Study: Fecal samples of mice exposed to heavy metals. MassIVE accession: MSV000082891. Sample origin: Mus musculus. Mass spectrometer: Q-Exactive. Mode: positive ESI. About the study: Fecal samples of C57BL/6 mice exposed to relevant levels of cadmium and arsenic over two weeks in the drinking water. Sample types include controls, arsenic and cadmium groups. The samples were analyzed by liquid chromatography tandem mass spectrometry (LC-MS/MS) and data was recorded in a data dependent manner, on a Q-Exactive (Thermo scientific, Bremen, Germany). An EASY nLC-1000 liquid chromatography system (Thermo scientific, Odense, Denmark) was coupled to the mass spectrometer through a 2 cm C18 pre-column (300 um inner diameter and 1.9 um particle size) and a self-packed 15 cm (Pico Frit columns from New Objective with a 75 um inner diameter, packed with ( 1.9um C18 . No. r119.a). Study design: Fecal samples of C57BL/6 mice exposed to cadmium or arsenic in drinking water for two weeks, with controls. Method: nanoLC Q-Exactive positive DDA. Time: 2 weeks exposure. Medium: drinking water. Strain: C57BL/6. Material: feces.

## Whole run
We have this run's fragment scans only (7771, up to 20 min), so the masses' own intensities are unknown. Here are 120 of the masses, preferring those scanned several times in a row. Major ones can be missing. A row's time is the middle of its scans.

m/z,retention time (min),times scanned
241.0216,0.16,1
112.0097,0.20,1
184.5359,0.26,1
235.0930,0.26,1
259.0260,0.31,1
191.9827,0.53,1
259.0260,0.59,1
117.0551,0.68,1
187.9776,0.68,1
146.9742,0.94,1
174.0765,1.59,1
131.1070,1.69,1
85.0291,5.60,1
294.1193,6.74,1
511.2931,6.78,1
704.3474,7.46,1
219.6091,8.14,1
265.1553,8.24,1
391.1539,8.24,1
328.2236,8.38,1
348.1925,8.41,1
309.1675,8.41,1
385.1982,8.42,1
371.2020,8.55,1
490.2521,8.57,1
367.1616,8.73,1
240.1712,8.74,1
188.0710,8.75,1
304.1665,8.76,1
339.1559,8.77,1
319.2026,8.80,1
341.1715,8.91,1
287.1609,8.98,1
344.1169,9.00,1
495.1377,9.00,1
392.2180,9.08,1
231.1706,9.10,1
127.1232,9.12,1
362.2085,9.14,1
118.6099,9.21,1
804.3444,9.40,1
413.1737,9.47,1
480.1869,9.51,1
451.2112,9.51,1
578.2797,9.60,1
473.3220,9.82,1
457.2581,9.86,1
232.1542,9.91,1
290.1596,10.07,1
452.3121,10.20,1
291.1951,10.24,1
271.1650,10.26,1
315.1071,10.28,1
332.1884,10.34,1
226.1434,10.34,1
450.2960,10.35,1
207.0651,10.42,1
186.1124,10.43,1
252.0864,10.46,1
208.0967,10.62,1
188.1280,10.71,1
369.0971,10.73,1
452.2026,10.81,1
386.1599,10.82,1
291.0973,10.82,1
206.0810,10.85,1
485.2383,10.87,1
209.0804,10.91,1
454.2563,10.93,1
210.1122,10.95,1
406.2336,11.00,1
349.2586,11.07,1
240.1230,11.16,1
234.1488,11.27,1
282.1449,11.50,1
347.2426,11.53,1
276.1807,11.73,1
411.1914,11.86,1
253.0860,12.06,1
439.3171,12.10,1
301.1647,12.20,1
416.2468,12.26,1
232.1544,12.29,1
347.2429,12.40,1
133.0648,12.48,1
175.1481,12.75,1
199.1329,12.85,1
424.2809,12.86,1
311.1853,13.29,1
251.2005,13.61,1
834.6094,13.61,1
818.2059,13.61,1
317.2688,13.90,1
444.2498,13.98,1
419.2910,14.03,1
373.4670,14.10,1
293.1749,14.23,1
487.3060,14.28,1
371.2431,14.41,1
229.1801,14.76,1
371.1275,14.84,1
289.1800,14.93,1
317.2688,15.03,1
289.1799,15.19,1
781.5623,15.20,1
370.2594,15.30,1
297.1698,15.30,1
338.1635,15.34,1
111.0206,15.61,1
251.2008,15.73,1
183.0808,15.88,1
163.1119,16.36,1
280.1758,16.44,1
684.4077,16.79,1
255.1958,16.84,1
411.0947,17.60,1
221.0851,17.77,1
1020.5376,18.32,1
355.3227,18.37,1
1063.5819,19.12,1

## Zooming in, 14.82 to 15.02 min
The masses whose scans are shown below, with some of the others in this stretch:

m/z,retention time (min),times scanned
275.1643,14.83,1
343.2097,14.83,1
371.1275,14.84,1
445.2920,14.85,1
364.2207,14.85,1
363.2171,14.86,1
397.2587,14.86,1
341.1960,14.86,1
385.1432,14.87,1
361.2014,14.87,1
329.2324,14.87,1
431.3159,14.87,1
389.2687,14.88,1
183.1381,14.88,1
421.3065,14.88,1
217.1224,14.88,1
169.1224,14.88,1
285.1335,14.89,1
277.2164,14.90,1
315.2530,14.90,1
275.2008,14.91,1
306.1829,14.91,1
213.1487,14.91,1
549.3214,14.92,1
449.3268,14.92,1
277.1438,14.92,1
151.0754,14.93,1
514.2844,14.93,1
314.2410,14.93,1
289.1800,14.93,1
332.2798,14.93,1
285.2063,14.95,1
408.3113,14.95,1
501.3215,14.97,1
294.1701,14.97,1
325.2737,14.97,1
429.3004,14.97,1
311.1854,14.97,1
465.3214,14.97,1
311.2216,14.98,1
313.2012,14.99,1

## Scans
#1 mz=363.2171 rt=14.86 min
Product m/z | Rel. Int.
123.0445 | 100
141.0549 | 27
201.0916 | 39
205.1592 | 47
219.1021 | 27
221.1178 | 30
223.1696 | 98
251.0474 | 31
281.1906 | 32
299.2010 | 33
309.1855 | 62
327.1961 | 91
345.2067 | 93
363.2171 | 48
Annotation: C21H31O5+; most likely C21H30O5 as [M+H]+. No structure assigned. (p = 0.97).
Assigned peaks: 123.0445 C7H7O2+; 141.0549 C7H9O3+; 201.0916 C13H13O2+; 205.1592 C14H21O+; 219.1021 C13H15O3+; 221.1178 C13H17O3+; 223.1696 C14H23O2+; 281.1906 C20H25O+; 299.2010 C20H27O2+ (loss of CH2O2 + H2O); 309.1855 C21H25O2+ (loss of 3 H2O); 327.1961 C21H27O3+ (loss of 2 H2O); 345.2067 C21H29O4+ (loss of H2O); 363.2171 C21H31O5+ precursor
Structure candidates for C21H30O5 [M+H]+, most likely first: Tricycloalternarene K, CC(CCCC(C)C1=CCC2(C)OC3=C(CC12)C(=O)CCC3O)C(=O)O, p=0.08; CC(CCCC(C)C1=CCC2(C)OC3=C(CC12)C(=O)C(O)CC3)C(=O)O, p=0.04; CC(C=O)=CCCC(C)C1=CCC(C)(O)C1CC1=C(O)CCC(O)C1=O, p=0.03; none of these, p=0.85

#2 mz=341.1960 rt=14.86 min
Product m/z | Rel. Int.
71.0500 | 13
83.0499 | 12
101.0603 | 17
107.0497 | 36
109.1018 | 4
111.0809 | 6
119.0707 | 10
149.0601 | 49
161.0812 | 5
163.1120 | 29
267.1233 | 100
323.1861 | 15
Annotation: Composition C18H29O6+; not identified further. (p = 1.00).
Assigned peaks: 71.0500 C4H7O+; 83.0499 C5H7O+; 101.0603 C5H9O2+; 107.0497 C7H7O+; 109.1018 C8H13+; 111.0809 C7H11O+; 119.0707 C5H11O3+; 149.0601 C9H9O2+; 161.0812 C7H13O4+; 163.1120 C11H15O+; 267.1233 C14H19O5+ (loss of C4H10O); 323.1861 C18H27O5+ (loss of H2O)

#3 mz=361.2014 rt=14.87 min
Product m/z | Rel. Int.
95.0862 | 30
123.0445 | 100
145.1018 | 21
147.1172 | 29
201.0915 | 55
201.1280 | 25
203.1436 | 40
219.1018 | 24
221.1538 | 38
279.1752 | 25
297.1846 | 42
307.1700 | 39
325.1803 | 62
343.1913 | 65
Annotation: Composition C21H29O5+; not identified further. (p = 1.00).
Assigned peaks: 95.0862 C7H11+; 123.0445 C7H7O2+; 145.1018 C11H13+; 147.1172 C11H15+; 201.0915 C13H13O2+; 201.1280 C14H17O+; 203.1436 C14H19O+; 219.1018 C13H15O3+; 221.1538 C14H21O2+; 279.1752 C20H23O+; 297.1846 C20H25O2+ (loss of CH2O2 + H2O); 307.1700 C21H23O2+ (loss of 3 H2O); 325.1803 C21H25O3+ (loss of 2 H2O); 343.1913 C21H27O4+ (loss of H2O)

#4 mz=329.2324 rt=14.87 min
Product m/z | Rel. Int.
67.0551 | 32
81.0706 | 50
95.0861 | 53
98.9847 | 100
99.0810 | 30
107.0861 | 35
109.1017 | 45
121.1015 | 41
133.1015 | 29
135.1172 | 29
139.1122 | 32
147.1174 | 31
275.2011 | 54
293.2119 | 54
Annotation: Composition C18H33O5+; not identified further. (p = 1.00).
Assigned peaks: 67.0551 C5H7+; 81.0706 C6H9+; 95.0861 C7H11+; 99.0810 C6H11O+; 107.0861 C8H11+; 109.1017 C8H13+; 121.1015 C9H13+; 133.1015 C10H13+; 135.1172 C10H15+; 139.1122 C9H15O+; 147.1174 C11H15+; 275.2011 C18H27O2+ (loss of 3 H2O); 293.2119 C18H29O3+ (loss of 2 H2O)

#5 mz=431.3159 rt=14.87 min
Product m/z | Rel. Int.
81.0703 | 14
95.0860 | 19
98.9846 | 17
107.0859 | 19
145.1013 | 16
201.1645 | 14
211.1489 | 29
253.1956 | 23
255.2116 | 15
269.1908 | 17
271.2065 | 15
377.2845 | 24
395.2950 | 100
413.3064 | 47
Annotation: Composition C27H43O4+; not identified further. (p = 1.00).
Assigned peaks: 81.0703 C6H9+; 95.0860 C7H11+; 107.0859 C8H11+; 145.1013 C11H13+; 201.1645 C15H21+; 211.1489 C16H19+; 253.1956 C19H25+; 255.2116 C19H27+; 269.1908 C19H25O+; 271.2065 C19H27O+; 377.2845 C27H37O+ (loss of 3 H2O); 395.2950 C27H39O2+ (loss of 2 H2O); 413.3064 C27H41O3+ (loss of H2O)

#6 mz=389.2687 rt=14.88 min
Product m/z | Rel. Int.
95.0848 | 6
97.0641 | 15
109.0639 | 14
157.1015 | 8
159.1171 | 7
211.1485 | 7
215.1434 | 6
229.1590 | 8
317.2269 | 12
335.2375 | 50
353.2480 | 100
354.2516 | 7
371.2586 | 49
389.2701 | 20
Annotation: Composition C24H37O4+; not identified further. (p = 1.00). Likely class: Steroids and steroid derivatives.
Assigned peaks: 157.1015 C12H13+; 159.1171 C12H15+; 211.1485 C16H19+; 215.1434 C15H19O+; 229.1590 C16H21O+; 317.2269 C24H29+; 335.2375 C24H31O+ (loss of 3 H2O); 353.2480 C24H33O2+ (loss of 2 H2O); 371.2586 C24H35O3+ (loss of H2O); 389.2701 C24H37O4+ precursor

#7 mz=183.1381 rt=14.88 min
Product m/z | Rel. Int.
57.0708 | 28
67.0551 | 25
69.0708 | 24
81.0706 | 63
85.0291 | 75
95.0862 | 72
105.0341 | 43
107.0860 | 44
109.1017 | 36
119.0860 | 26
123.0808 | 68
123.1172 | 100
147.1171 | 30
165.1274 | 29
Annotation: C11H19O2+; most likely C11H18O2 as [M+H]+. No structure assigned. (p = 0.94).
Assigned peaks: 57.0708 C4H9+; 67.0551 C5H7+; 69.0708 C5H9+; 81.0706 C6H9+; 85.0291 C4H5O2+ (loss of C7H14); 95.0862 C7H11+ (loss of C4H8O2); 107.0860 C8H11+ (loss of C3H8O2); 109.1017 C8H13+ (loss of C3H6O2); 119.0860 C9H11+; 123.0808 C8H11O+ (loss of C3H8O); 123.1172 C9H15+ (loss of C2H4O2); 147.1171 C11H15+ (loss of 2 H2O); 165.1274 C11H17O+ (loss of H2O)

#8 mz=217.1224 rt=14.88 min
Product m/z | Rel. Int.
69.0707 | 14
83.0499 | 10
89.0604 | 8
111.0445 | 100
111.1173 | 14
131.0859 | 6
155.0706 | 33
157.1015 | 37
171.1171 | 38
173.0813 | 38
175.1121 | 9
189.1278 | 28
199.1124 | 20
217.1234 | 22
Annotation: Composition C14H17O2+; not identified further. (p = 0.97).
Assigned peaks: 69.0707 C5H9+; 83.0499 C5H7O+; 111.0445 C6H7O2+; 131.0859 C10H11+ (loss of C4H6O2); 157.1015 C12H13+ (loss of C2H4O2); 171.1171 C13H15+ (loss of CH2O2); 175.1121 C12H15O+ (loss of C2H2O); 189.1278 C13H17O+ (loss of CO); 199.1124 C14H15O+ (loss of H2O); 217.1234 C14H17O2+ precursor

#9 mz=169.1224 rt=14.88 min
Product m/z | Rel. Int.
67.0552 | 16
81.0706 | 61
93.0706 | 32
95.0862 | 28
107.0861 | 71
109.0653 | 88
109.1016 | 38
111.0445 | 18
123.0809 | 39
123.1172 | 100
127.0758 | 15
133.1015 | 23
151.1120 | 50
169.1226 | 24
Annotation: Composition C10H17O2+; not identified further. (p = 1.00).
Assigned peaks: 67.0552 C5H7+; 81.0706 C6H9+ (loss of C4H8O2); 93.0706 C7H9+ (loss of C3H8O2); 95.0862 C7H11+ (loss of C3H6O2); 107.0861 C8H11+ (loss of C2H6O2); 109.0653 C7H9O+ (loss of C3H8O); 109.1016 C8H13+ (loss of C2H4O2); 111.0445 C6H7O2+ (loss of C4H10); 123.0809 C8H11O+ (loss of C2H6O); 123.1172 C9H15+ (loss of CH2O2); 127.0758 C7H11O2+ (loss of C3H6); 133.1015 C10H13+ (loss of 2 H2O); 151.1120 C10H15O+ (loss of H2O); 169.1226 C10H17O2+ precursor

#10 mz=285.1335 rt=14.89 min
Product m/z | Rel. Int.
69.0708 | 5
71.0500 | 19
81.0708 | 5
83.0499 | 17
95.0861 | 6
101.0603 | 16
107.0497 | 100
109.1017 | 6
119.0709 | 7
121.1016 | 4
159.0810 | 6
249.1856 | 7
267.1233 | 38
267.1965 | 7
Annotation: C14H21O6+; most likely C14H20O6 as [M+H]+. No structure assigned. (p = 1.00).
Assigned peaks: 69.0708 C5H9+; 71.0500 C4H7O+; 81.0708 C6H9+; 83.0499 C5H7O+; 95.0861 C7H11+; 101.0603 C5H9O2+; 107.0497 C7H7O+; 109.1017 C8H13+; 119.0709 C5H11O3+; 121.1016 C9H13+; 159.0810 C11H11O+; 267.1233 C14H19O5+ (loss of H2O)
Structure candidates for C14H20O6 [M+H]+, most likely first: O=C(CCc1ccc(O)cc1)OCC(CO)(CO)CO (in silico), p=0.12; none of these, p=0.88

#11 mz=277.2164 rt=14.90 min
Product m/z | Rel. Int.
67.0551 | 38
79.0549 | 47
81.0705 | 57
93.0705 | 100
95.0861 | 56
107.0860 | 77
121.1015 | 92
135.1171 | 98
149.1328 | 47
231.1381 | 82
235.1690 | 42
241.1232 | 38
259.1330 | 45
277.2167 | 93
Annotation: Composition C18H29O2+; not identified further. (p = 1.00).
Assigned peaks: 67.0551 C5H7+; 79.0549 C6H7+; 81.0705 C6H9+; 93.0705 C7H9+; 95.0861 C7H11+; 107.0860 C8H11+; 121.1015 C9H13+; 135.1171 C10H15+; 149.1328 C11H17+; 235.1690 C15H23O2+ (loss of C3H6); 277.2167 C18H29O2+ precursor

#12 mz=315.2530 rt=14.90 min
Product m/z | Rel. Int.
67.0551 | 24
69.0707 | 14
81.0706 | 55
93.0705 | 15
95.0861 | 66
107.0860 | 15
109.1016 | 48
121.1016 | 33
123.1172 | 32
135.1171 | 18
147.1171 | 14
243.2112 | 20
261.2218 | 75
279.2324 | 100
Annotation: C18H35O4+; most likely C18H34O4 as [M+H]+. No structure assigned. (p = 0.81).
Assigned peaks: 67.0551 C5H7+; 69.0707 C5H9+; 81.0706 C6H9+; 93.0705 C7H9+; 95.0861 C7H11+; 107.0860 C8H11+; 109.1016 C8H13+; 121.1016 C9H13+; 123.1172 C9H15+; 135.1171 C10H15+; 147.1171 C11H15+; 243.2112 C18H27+; 261.2218 C18H29O+ (loss of 3 H2O); 279.2324 C18H31O2+ (loss of 2 H2O)
Structure candidates for C18H34O4 [M+H]+, most likely first: 18-hydroxy-(9,10)-epoxy-octadecanoate, O=C(O)CCCCCCCC1OC1CCCCCCCCO, p=0.10; none of these, p=0.90

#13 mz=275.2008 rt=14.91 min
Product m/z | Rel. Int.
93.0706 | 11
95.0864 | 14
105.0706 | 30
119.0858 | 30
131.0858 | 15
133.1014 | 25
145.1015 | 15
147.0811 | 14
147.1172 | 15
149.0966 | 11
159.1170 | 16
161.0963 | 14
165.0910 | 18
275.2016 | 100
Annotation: Composition C18H27O2+; not identified further. (p = 1.00).
Assigned peaks: 93.0706 C7H9+; 95.0864 C7H11+; 105.0706 C8H9+; 119.0858 C9H11+; 131.0858 C10H11+; 133.1014 C10H13+; 145.1015 C11H13+; 147.0811 C10H11O+; 147.1172 C11H15+; 149.0966 C10H13O+; 159.1170 C12H15+; 161.0963 C11H13O+; 165.0910 C10H13O2+; 275.2016 C18H27O2+ precursor

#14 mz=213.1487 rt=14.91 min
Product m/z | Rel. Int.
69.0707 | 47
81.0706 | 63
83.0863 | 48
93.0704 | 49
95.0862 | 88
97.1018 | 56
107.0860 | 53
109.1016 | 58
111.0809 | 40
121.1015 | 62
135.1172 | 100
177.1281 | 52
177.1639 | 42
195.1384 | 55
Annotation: Composition C12H21O3+; not identified further. (p = 1.00).
Assigned peaks: 69.0707 C5H9+; 81.0706 C6H9+; 83.0863 C6H11+; 93.0704 C7H9+; 95.0862 C7H11+; 97.1018 C7H13+; 107.0860 C8H11+; 109.1016 C8H13+; 111.0809 C7H11O+; 121.1015 C9H13+ (loss of C3H8O3); 135.1172 C10H15+ (loss of C2H6O3); 177.1281 C12H17O+ (loss of 2 H2O); 195.1384 C12H19O2+ (loss of H2O)

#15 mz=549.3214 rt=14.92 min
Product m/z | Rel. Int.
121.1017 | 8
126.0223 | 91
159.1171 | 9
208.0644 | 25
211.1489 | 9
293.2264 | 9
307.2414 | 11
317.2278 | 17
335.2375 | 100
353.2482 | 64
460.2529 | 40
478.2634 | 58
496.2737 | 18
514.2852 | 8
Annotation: Level 4: C26H45NO8S | [M+NH4]+.
Assigned peaks: 121.1017 C9H13+; 126.0223 C2H8NO3S+; 159.1171 C12H15+; 208.0644 C7H14NO4S+; 211.1489 C16H19+; 307.2414 C15H35N2O2S+; 317.2278 C16H33N2O2S+; 460.2529 C26H38NO4S+; 478.2634 C26H40NO5S+; 496.2737 C26H42NO6S+ (loss of 2 H2O + NH3); 514.2852 C26H44NO7S+ (loss of H2O + NH3)

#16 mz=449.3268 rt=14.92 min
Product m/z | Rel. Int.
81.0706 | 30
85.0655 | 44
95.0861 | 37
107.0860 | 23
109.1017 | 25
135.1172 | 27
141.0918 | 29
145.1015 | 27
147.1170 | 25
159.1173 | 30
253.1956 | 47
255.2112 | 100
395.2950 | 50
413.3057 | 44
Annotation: Best ion formula, uncertain: C27H45O5+. (p = 0.50).
Assigned peaks: 81.0706 C6H9+; 85.0655 C5H9O+; 95.0861 C7H11+; 107.0860 C8H11+; 109.1017 C8H13+; 135.1172 C10H15+; 141.0918 C8H13O2+; 145.1015 C11H13+; 147.1170 C11H15+; 159.1173 C12H15+; 255.2112 C19H27+; 395.2950 C27H39O2+ (loss of 3 H2O); 413.3057 C27H41O3+ (loss of 2 H2O)
Structure candidates for C27H46O6 [M+H-H2O]+, most likely first: CC(CCC(O)C(C)C1C(O)CC2C3C(O)CC4CC(O)CCC4(C)C3CCC21C)C(=O)O, p=0.13; none of these, p=0.87

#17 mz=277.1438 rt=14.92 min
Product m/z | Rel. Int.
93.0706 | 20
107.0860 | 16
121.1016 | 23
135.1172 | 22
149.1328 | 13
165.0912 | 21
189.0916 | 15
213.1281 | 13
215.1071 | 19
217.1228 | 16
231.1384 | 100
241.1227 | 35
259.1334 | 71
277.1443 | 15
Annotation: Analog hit: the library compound | CC(C(=O)O)=C1CCC2(C)CCC(=O)C(C)C2C1=O | [M+H]+ | delta +12.0000 | +C. Formula C16H20O4, [M+H]+. Treat the relationship as a lead only.
Assigned peaks: 93.0706 C7H9+; 107.0860 C8H11+; 121.1016 C9H13+; 135.1172 C10H15+; 149.1328 C11H17+; 189.0916 C12H13O2+ (loss of C4H8O2); 213.1281 C15H17O+ (loss of CH2O2 + H2O); 217.1228 C14H17O2+ (loss of C2H4O2); 231.1384 C15H19O2+ (loss of CH2O2); 241.1227 C16H17O2+ (loss of 2 H2O); 259.1334 C16H19O3+ (loss of H2O); 277.1443 C16H21O4+ precursor

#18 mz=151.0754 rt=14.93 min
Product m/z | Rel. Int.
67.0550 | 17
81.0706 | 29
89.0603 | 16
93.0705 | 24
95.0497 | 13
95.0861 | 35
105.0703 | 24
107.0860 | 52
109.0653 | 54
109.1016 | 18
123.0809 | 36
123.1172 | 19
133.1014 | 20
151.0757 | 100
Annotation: Composition C9H11O2+; not identified further. (p = 1.00).
Assigned peaks: 67.0550 C5H7+ (loss of C4H4O2); 81.0706 C6H9+ (loss of C3H2O2); 93.0705 C7H9+ (loss of C2H2O2); 95.0497 C6H7O+ (loss of C3H4O); 95.0861 C7H11+ (loss of C2O2); 105.0703 C8H9+ (loss of CH2O2); 107.0860 C8H11+ (loss of CO2); 109.0653 C7H9O+ (loss of C2H2O); 123.0809 C8H11O+ (loss of CO); 151.0757 C9H11O2+ precursor

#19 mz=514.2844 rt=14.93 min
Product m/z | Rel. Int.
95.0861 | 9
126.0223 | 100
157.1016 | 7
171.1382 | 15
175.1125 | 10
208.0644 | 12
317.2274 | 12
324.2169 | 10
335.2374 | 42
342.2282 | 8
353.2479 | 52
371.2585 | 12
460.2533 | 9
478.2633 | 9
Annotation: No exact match. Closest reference: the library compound, CC(CCC(=O)NCCS(=O)(=O)O)C1CCC2C3C=CC4CC(=O)CCC4(C)C3CC(O)C12C ([M+H]+ 496.2727), shifted by +18.0106 (+H2O). Ion formula C26H44NO7S+. Treat the relationship as a lead only.
Assigned peaks: 95.0861 C7H11+; 126.0223 C2H8NO3S+; 157.1016 C12H13+; 175.1125 C12H15O+; 208.0644 C7H14NO4S+; 317.2274 C24H29+; 335.2374 C24H31O+; 353.2479 C24H33O2+; 371.2585 C24H35O3+; 460.2533 C26H38NO4S+ (loss of 3 H2O); 478.2633 C26H40NO5S+ (loss of 2 H2O)

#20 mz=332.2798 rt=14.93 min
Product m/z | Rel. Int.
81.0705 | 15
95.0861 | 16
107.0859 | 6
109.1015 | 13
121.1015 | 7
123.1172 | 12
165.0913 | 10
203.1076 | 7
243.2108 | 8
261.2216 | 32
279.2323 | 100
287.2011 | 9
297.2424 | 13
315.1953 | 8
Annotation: Elutes with scan 12, and together they fit one molecule, C18H34O4, as [M+H]+ there and [M+NH4]+ here. The ion is then C18H38NO4+.
Assigned peaks: 81.0705 C6H9+; 95.0861 C7H11+; 107.0859 C8H11+; 109.1015 C8H13+; 121.1015 C9H13+; 123.1172 C9H15+; 165.0913 C10H13O2+; 243.2108 C18H27+; 261.2216 C18H29O+; 279.2323 C18H31O2+ (loss of 2 H2O + NH3); 297.2424 C18H33O3+ (loss of H2O + NH3)

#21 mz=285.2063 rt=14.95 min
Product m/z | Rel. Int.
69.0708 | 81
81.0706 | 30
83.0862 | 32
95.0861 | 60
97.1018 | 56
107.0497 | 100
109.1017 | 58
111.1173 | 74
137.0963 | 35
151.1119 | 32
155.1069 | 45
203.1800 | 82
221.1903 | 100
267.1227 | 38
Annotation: Composition C16H29O4+; not identified further. (p = 0.99).
Assigned peaks: 69.0708 C5H9+; 81.0706 C6H9+; 83.0862 C6H11+; 95.0861 C7H11+; 97.1018 C7H13+; 107.0497 C7H7O+; 109.1017 C8H13+; 111.1173 C8H15+; 137.0963 C9H13O+; 151.1119 C10H15O+; 155.1069 C9H15O2+; 203.1800 C15H23+; 221.1903 C15H25O+ (loss of CH2O2 + H2O)

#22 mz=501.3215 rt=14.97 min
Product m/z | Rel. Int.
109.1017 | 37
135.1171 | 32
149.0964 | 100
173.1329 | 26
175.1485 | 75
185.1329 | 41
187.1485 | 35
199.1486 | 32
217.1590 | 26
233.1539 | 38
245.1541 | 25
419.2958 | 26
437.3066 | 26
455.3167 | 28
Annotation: Composition C30H45O6+; not identified further. (p = 1.00).
Assigned peaks: 109.1017 C8H13+; 135.1171 C10H15+; 149.0964 C10H13O+; 173.1329 C13H17+; 175.1485 C13H19+; 185.1329 C14H17+; 187.1485 C14H19+; 199.1486 C15H19+; 217.1590 C15H21O+; 233.1539 C15H21O2+; 245.1541 C16H21O2+; 419.2958 C29H39O2+; 437.3066 C29H41O3+ (loss of CH2O2 + H2O); 455.3167 C29H43O4+ (loss of CH2O2)

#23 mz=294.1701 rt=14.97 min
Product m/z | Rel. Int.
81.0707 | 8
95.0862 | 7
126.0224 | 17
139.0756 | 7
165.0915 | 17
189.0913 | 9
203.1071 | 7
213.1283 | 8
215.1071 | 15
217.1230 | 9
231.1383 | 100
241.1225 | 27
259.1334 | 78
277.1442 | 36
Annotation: Comes out with scan 17, and the two masses fit one molecule, C16H20O4, as [M+H]+ there and [M+NH4]+ here. So this ion is probably C16H24NO4+.
Assigned peaks: 81.0707 C6H9+; 95.0862 C7H11+; 139.0756 C8H11O2+; 165.0915 C10H13O2+; 189.0913 C12H13O2+; 203.1071 C13H15O2+ (loss of C3H9NO2); 213.1283 C15H17O+; 215.1071 C14H15O2+; 217.1230 C14H17O2+ (loss of C2H7NO2); 231.1383 C15H19O2+ (loss of CH5NO2); 241.1225 C16H17O2+ (loss of 2 H2O + NH3); 259.1334 C16H19O3+ (loss of H2O + NH3); 277.1442 C16H21O4+ (loss of NH3)
Structure candidates for C16H20O4 [M+NH4]+, most likely first: CC1=C(C)C(=O)C(CCC2(C)CCC(=O)O2)=C(C)C1=O, p=0.26; none of these, p=0.74

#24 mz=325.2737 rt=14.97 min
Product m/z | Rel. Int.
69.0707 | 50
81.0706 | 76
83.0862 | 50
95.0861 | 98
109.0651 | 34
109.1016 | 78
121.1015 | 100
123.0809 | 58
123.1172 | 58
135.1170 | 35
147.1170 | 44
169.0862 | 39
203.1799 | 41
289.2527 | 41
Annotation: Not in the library, but it fragments like FA 18:2 offset by +44.0262 = +C2H4O. So [M+H]+ of C20H36O3. The formula is firmer than the structure.
Assigned peaks: 69.0707 C5H9+; 81.0706 C6H9+; 83.0862 C6H11+; 95.0861 C7H11+; 109.1016 C8H13+; 121.1015 C9H13+; 123.0809 C8H11O+; 123.1172 C9H15+; 135.1170 C10H15+; 147.1170 C11H15+; 289.2527 C20H33O+ (loss of 2 H2O)

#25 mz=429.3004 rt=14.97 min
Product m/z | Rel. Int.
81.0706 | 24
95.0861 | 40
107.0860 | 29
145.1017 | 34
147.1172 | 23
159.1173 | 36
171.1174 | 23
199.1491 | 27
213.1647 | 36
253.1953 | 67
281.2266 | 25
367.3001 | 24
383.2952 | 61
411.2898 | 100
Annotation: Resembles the [M+H-2H2O]+ spectrum of Varanic acid (CC(CCC(O)C(C)C(=O)O)C1CCC2C3C(O)CC4CC(O)CCC4(C)C3CC(O)C12C, m/z 431.3156); the precursor differs by -H2. Ion formula C27H41O4+. Treat the relationship as a lead only.
Assigned peaks: 107.0860 C8H11+; 145.1017 C11H13+; 147.1172 C11H15+; 159.1173 C12H15+; 171.1174 C13H15+; 199.1491 C15H19+; 213.1647 C16H21+; 253.1953 C19H25+; 281.2266 C21H29+; 367.3001 C26H39O+ (loss of CH2O3); 411.2898 C27H39O3+ (loss of H2O)

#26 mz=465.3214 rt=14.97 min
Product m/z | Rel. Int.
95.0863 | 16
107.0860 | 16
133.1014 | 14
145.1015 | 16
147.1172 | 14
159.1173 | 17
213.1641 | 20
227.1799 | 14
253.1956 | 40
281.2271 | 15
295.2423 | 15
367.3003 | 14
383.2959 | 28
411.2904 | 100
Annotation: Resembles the [M+H-H2O]+ spectrum of a known compound (CC(CCC(O)CCO)C1CCC2C3C(O)CC4CC(O)CCC4(C)C3CC(O)C12C, m/z 421.3312); the precursor differs by +CO2. Ion formula C27H45O6+. Suggests a carboxyl group added. The formula is firmer than the structure.
Assigned peaks: 95.0863 C7H11+; 107.0860 C8H11+; 133.1014 C10H13+; 145.1015 C11H13+; 147.1172 C11H15+; 159.1173 C12H15+; 213.1641 C16H21+; 227.1799 C17H23+; 253.1956 C19H25+; 367.3003 C26H39O+; 411.2904 C27H39O3+ (loss of 3 H2O)

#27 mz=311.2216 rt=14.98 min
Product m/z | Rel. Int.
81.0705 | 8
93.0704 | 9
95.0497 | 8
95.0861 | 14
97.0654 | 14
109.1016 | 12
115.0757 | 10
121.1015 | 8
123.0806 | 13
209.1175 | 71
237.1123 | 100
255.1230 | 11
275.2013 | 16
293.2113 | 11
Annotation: Composition C18H31O4+; not identified further. (p = 0.99).
Assigned peaks: 81.0705 C6H9+; 93.0704 C7H9+; 95.0497 C6H7O+; 95.0861 C7H11+; 97.0654 C6H9O+; 109.1016 C8H13+; 115.0757 C6H11O2+; 121.1015 C9H13+; 123.0806 C8H11O+; 209.1175 C12H17O3+; 275.2013 C18H27O2+ (loss of 2 H2O); 293.2113 C18H29O3+ (loss of H2O)

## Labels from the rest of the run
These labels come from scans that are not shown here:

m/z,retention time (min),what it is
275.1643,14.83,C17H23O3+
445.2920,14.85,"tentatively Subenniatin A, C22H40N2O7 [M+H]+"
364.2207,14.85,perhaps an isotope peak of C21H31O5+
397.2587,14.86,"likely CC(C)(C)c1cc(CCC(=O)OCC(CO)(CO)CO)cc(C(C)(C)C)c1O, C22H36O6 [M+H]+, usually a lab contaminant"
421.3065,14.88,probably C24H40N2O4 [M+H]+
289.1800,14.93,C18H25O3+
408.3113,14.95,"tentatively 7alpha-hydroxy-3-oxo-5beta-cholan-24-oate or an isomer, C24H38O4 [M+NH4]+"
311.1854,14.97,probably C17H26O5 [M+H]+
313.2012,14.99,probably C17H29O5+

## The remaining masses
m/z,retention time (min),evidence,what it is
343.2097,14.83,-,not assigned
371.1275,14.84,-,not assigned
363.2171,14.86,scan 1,probably C21H30O5 [M+H]+
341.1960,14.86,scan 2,C18H29O6+
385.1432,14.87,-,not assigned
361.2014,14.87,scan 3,C21H29O5+
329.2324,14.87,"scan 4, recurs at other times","C18H33O5+ (perhaps background, or a peak's tail)"
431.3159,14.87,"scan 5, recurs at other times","C27H43O4+ (perhaps background, or a peak's tail)"
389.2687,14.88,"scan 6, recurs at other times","C24H37O4+ (perhaps background, or a peak's tail)"
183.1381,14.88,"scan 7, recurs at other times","probably C11H18O2 [M+H]+ (perhaps background, or a peak's tail)"
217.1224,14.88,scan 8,C14H17O2+
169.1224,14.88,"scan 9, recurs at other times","C10H17O2+ (perhaps background, or a peak's tail)"
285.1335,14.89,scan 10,probably C14H20O6 [M+H]+
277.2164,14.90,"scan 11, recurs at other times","C18H29O2+ (perhaps background, or a peak's tail)"
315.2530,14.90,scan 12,probably C18H34O4 [M+H]+
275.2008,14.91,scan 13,C18H27O2+
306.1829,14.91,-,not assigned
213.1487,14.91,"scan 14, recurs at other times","C12H21O3+ (perhaps background, or a peak's tail)"
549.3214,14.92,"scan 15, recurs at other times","probably C26H45NO8S [M+NH4]+ (perhaps background, or a peak's tail)"
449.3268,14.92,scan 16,tentatively C27H45O5+
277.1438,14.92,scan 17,probably C16H20O4 [M+H]+
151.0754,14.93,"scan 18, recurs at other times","C9H11O2+ (perhaps background, or a peak's tail)"
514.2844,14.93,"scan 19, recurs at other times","C26H44NO7S+ (perhaps background, or a peak's tail)"
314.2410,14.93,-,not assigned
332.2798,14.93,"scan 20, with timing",probably [M+NH4]+ of the molecule that gives 315.2530 (C18H34O4)
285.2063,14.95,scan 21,C16H29O4+
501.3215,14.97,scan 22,C30H45O6+
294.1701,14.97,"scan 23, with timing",probably [M+NH4]+ of the molecule that gives 277.1438 (C16H20O4)
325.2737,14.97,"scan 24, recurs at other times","probably C20H36O3 [M+H]+ (perhaps background, or a peak's tail)"
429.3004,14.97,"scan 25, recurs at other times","C27H41O4+ (perhaps background, or a peak's tail)"
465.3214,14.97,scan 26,C27H45O6+
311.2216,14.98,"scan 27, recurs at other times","C18H31O4+ (perhaps background, or a peak's tail)"

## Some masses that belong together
- At 14.90 min, 2 masses probably come from one molecule, C18H34O4: 315.2530 [M+H]+ and 332.2798 [M+NH4]+.
- At 14.92 min, 2 masses probably come from one molecule, C16H20O4: 277.1438 [M+H]+ and 294.1701 [M+NH4]+.